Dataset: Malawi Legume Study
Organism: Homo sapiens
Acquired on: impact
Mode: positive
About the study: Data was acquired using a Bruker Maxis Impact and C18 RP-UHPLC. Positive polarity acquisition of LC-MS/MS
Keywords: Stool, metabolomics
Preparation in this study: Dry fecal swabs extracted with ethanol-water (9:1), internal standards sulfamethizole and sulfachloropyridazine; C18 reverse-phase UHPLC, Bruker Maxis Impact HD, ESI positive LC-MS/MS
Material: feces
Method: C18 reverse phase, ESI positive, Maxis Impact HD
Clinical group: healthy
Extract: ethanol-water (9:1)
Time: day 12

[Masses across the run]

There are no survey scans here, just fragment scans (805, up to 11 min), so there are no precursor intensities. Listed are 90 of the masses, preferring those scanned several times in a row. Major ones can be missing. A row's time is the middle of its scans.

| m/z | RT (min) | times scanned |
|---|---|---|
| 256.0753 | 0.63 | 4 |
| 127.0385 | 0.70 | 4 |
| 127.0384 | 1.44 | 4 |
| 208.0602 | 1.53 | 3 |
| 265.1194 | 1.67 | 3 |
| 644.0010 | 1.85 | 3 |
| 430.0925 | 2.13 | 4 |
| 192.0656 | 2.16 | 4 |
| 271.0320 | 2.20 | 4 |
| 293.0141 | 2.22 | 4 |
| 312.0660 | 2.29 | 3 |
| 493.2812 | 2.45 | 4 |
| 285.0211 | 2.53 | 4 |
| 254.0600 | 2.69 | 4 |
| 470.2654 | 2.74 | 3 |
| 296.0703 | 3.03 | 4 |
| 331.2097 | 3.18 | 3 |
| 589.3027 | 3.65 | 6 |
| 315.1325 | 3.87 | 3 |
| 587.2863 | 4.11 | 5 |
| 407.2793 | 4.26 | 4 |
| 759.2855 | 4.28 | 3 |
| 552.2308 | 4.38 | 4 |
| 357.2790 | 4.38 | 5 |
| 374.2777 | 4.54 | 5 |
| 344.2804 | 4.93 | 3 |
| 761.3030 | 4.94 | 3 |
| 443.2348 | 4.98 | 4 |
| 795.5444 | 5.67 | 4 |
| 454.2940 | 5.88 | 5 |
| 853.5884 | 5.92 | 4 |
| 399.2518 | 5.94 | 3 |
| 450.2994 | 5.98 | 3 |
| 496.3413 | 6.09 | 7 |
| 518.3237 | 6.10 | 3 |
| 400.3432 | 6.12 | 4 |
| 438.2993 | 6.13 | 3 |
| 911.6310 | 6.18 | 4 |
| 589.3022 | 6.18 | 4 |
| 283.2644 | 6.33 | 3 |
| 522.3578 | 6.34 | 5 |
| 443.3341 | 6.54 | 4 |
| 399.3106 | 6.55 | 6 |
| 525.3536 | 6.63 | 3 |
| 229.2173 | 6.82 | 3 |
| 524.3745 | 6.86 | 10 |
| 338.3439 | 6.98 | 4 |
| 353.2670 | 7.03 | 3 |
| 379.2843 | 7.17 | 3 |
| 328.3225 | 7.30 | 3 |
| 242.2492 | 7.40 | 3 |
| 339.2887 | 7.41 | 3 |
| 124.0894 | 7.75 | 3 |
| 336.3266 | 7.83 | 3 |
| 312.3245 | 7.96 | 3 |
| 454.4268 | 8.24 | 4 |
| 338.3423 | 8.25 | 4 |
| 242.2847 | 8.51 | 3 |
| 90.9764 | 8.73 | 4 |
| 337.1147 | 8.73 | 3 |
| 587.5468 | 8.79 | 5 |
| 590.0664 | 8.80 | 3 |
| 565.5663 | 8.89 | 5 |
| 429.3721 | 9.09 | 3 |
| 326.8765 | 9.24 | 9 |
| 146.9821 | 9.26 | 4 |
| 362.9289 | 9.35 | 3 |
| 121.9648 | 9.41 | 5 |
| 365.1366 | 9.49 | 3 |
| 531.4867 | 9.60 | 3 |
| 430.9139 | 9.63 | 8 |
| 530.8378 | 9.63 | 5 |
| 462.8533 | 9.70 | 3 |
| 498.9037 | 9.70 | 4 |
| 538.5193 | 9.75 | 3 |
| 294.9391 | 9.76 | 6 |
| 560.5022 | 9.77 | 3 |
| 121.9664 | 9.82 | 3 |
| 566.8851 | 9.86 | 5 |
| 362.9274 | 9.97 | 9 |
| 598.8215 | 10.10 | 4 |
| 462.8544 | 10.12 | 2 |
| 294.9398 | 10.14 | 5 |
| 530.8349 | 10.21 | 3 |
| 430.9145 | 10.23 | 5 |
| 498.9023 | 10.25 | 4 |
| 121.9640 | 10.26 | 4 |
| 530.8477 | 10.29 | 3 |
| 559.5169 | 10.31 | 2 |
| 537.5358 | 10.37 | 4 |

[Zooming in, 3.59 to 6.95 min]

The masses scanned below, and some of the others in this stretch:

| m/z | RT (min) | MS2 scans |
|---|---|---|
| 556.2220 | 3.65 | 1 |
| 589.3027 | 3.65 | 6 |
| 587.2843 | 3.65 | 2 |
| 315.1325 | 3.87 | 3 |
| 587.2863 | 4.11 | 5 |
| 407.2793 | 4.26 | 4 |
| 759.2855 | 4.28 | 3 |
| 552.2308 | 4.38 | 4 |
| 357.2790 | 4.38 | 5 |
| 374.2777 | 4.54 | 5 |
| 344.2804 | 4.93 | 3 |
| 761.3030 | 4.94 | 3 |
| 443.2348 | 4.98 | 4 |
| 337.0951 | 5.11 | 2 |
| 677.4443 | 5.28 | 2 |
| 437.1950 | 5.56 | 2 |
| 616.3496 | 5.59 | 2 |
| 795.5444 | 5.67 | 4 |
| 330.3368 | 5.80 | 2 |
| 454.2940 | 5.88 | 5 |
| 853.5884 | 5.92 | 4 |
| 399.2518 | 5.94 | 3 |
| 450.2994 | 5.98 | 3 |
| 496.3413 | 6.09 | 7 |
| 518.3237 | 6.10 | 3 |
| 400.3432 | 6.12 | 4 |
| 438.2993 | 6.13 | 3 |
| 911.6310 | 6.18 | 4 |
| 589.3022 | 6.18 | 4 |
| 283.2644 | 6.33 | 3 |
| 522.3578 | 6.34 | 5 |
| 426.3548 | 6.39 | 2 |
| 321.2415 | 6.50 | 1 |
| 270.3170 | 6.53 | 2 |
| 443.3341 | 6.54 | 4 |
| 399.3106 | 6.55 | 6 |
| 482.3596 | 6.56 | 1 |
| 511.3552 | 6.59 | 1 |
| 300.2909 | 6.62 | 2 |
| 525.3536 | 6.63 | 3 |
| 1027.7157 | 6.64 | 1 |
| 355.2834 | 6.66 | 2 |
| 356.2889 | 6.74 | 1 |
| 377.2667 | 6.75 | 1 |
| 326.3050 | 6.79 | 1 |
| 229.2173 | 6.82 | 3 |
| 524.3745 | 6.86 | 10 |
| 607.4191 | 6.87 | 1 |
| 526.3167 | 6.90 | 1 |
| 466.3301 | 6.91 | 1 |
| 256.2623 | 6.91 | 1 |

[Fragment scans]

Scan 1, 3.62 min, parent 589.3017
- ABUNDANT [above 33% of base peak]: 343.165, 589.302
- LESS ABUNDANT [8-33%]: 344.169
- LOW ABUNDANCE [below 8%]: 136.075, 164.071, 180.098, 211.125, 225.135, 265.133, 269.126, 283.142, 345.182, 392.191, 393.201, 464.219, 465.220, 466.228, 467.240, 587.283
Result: [M+H]+ of C33H40N4O6; best candidate, uncertain: C=CC1=C(C)C(CC2=NC(=Cc3[nH]c(CC4NC(=O)C(C)=C4CC)c(C)c3CCC(=O)O)C(CCC(=O)O)=C2C)NC1=O.
Peak assignments:
  164.071 C9H10NO2+
  343.165 C19H23N2O4+
  467.240 C28H35O6+
  589.302 C33H41N4O6+ precursor
Candidates for C33H40N4O6 [M+H]+, with the chance of each:
  C=CC1=C(C)C(CC2=NC(=Cc3[nH]c(CC4NC(=O)C(C)=C4CC)c(C)c3CCC(=O)O)C(CCC(=O)O)=C2C)NC1=O: 0.59
  none of these: 0.41

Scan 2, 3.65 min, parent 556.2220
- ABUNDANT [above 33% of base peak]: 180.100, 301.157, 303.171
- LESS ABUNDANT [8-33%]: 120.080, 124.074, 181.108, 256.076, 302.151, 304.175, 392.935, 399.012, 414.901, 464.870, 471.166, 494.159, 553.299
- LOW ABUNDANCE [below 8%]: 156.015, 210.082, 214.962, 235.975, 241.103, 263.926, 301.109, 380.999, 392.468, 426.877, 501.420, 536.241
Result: Fragments with one fitting formula: 120.080 C8H10N+. Possible markers: 120.080 (phenylalanine immonium).

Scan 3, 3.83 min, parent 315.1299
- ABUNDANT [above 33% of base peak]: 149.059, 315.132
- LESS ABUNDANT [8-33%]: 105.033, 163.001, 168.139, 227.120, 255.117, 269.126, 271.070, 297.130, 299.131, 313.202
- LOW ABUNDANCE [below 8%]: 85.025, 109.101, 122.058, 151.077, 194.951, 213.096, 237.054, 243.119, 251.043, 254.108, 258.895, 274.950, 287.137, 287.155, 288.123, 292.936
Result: Best ion formula, uncertain: C15H20N2NaO4+. This scan alone may not settle the call.
Peak assignments:
  85.025 C2H6NaO2+
  105.033 C7H5O+
  109.101 C8H13+
  122.058 C5H9NNaO+
  149.059 C9H9O2+
  163.001 C6H4NaO4+
  168.139 C10H18NO+
  269.126 C14H18N2NaO2+ loss of CH2O2
  271.070 C12H12N2NaO4+ loss of C3H8
  287.137 C14H20N2NaO3+ loss of CO
  315.132 C15H20N2NaO4+ precursor

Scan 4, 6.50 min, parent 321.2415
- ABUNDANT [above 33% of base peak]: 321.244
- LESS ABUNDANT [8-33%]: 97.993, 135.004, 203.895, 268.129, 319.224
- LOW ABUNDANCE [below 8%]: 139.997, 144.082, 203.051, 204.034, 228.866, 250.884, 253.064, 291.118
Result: Best ion formula, uncertain: C20H33O3+. This scan alone may not settle the call.

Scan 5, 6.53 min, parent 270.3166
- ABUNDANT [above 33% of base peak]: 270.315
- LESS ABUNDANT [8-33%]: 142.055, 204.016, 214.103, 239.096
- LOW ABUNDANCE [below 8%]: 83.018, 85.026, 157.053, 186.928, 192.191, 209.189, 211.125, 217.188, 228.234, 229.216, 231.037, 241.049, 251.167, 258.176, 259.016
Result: Best ion formula, uncertain: C18H40N+. This scan alone may not settle the call.

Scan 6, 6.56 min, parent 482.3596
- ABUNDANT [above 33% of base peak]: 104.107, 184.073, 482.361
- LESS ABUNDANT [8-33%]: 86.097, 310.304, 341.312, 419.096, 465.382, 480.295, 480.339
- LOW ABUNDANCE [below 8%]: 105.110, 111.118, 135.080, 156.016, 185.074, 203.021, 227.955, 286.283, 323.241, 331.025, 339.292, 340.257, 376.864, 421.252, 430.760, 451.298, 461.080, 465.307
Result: The ion is C24H53NO6P+. This scan alone may not settle the call.

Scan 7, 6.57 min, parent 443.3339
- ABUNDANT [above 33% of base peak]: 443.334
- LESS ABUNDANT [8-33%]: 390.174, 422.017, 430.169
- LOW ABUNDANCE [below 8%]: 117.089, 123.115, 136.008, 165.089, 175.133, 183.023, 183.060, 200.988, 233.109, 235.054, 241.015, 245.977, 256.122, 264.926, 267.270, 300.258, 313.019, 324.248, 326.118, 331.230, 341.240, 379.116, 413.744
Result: Best ion formula, uncertain: C23H48NaO6+. This ion alone may not settle the call.

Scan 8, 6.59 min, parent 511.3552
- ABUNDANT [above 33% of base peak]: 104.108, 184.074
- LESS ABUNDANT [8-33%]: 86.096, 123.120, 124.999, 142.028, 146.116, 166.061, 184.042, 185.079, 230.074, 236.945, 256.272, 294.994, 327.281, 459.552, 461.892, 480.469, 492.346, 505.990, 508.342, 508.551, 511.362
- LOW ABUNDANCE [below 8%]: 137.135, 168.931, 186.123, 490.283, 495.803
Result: Fragments with one fitting formula: 104.108 C5H14NO+, 86.096 C5H12N+. Possible markers: 104.108 (choline).

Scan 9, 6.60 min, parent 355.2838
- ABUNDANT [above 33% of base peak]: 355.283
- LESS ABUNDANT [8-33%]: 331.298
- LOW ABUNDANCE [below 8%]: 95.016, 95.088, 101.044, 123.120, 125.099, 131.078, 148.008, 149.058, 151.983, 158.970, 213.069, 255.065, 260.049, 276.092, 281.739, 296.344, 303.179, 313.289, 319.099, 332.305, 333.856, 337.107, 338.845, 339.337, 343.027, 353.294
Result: The ion is C21H39O4+. This scan alone may not settle the call.

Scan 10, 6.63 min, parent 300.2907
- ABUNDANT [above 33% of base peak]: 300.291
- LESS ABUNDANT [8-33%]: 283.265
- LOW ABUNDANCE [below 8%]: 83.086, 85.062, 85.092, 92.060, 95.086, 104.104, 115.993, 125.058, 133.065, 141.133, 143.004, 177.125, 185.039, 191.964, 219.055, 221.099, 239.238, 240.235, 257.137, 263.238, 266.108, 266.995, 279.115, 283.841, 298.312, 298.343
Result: The ion is C18H38NO2+.

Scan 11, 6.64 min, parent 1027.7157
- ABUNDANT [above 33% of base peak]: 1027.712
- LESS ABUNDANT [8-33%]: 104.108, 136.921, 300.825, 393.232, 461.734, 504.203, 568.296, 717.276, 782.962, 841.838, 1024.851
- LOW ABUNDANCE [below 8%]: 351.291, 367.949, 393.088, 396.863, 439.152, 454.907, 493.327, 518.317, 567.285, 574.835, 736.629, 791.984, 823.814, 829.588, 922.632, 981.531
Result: Best ion formula, uncertain: C51H104NaO18+. This ion alone may not settle the call.

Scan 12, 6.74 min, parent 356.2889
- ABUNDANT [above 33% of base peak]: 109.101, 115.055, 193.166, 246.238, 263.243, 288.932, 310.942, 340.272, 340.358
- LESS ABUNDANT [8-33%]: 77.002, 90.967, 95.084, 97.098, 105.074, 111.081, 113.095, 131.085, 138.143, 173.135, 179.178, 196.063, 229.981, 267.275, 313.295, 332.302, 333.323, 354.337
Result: Fragments with one fitting formula: 131.085 C10H11+, 115.055 C9H7+, 111.081 C7H11O+.

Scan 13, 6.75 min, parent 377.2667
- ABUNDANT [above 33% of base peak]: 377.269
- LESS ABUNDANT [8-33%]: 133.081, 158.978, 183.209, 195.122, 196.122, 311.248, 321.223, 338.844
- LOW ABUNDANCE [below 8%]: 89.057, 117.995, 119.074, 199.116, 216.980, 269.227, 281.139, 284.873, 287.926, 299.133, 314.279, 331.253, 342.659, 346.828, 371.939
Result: Best ion formula, uncertain: C23H37O4+. This scan alone may not settle the call.

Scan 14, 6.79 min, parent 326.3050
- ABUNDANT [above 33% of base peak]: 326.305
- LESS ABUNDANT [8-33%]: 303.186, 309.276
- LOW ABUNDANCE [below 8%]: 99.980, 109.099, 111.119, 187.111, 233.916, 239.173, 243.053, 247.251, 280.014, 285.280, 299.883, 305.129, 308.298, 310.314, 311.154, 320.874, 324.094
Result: The ion is C20H40NO2+.

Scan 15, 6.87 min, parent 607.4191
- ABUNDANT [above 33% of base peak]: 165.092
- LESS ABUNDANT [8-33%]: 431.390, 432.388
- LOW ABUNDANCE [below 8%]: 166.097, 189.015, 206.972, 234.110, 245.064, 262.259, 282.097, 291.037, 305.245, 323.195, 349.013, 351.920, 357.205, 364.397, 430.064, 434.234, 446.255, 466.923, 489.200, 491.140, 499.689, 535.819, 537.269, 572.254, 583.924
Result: Best ion formula, uncertain: C35H59O8+.
Peak assignments:
  165.092 C10H13O2+
  245.064 C10H13O7+
  431.390 C29H51O2+

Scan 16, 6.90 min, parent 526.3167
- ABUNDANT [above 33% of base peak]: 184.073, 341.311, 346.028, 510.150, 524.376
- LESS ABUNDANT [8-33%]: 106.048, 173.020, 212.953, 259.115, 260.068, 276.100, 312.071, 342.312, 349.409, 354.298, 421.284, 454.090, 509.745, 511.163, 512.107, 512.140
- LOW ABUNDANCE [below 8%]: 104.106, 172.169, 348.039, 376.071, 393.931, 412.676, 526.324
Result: The ion is C24H49NO9P+. This scan alone may not settle the call. Some main peaks are unassigned, so the spectrum may be mixed.

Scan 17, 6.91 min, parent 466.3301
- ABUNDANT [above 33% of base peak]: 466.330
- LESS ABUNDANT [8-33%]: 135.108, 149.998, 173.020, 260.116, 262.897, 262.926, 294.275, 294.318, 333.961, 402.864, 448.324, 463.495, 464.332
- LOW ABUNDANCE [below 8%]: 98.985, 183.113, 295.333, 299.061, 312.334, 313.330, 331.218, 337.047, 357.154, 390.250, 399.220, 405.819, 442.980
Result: Best ion formula, uncertain: C23H49NO6P+.

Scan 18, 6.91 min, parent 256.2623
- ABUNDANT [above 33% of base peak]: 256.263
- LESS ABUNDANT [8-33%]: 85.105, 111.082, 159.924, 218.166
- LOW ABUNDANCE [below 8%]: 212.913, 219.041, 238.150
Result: Best ion formula, uncertain: C16H34NO+. This scan alone may not settle the call.

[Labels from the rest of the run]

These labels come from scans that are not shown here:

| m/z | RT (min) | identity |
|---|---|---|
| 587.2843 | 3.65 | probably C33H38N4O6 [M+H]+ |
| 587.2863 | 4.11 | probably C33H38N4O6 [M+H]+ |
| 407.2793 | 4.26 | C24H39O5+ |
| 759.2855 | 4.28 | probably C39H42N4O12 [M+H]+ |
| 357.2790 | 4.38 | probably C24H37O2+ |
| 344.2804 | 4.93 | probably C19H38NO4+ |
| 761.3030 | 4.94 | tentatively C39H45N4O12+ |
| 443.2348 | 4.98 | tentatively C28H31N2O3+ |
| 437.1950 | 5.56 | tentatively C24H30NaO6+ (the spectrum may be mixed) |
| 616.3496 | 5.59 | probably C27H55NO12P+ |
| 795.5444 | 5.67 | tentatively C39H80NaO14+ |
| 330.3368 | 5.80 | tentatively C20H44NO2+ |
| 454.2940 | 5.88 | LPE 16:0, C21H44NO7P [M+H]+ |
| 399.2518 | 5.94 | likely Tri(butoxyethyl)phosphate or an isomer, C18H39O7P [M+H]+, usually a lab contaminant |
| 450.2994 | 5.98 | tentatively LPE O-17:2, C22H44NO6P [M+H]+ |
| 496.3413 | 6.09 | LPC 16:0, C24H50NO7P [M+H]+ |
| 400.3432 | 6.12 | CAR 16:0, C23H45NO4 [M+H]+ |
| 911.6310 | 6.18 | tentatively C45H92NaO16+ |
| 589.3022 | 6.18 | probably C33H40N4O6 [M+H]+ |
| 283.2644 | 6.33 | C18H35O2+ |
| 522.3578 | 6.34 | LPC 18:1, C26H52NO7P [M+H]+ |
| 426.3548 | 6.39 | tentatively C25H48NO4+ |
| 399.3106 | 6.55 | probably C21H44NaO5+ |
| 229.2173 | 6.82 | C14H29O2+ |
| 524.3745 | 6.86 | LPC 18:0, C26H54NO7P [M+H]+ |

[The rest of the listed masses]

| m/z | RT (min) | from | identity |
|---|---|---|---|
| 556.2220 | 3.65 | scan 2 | unlabelled |
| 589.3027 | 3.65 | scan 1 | tentatively C=CC1=C(C)C(CC2=NC(=Cc3[nH]c(CC4NC(=O)C(C)=C4CC)c(C)c3CCC(=O)O)C(CCC(=O)O)=C2C)NC1=O, C33H40N4O6 [M+H]+ |
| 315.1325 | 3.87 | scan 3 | tentatively C15H20N2NaO4+ |
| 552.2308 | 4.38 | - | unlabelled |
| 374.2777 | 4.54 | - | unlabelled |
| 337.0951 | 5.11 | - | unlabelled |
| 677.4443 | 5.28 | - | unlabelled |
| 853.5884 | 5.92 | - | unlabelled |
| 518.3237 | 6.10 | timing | probably [M+Na]+ of the molecule that gives 496.3413 (LPC 16:0) |
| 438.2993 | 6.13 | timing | probably [M+K]+ of the molecule that gives 400.3432 (CAR 16:0) |
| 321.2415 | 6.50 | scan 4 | tentatively C20H33O3+ |
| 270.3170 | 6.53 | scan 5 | tentatively C18H40N+ |
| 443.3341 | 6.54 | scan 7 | tentatively C23H48NaO6+ |
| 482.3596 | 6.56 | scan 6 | probably C24H53NO6P+ |
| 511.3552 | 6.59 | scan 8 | unlabelled |
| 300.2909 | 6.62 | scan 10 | probably C18H38NO2+ |
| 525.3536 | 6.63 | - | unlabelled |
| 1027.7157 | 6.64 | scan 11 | tentatively C51H104NaO18+ |
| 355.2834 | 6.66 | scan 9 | probably C21H39O4+ |
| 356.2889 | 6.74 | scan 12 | unlabelled |
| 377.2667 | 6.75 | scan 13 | tentatively C23H37O4+ |
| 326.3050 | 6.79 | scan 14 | probably C20H40NO2+ |
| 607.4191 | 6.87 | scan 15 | tentatively C35H59O8+ |
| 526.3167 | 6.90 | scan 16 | probably C24H49NO9P+ (the spectrum may be mixed) |
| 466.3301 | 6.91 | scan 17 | tentatively C23H49NO6P+ |
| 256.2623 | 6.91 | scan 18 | tentatively C16H34NO+ |

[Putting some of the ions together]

- At 6.09 min, 2 masses probably come from one molecule, LPC 16:0 (C24H50NO7P): 496.3413 [M+H]+ and 518.3237 [M+Na]+.
- At 6.12 min, 2 masses probably come from one molecule, CAR 16:0 (C23H45NO4): 400.3432 [M+H]+ and 438.2993 [M+K]+.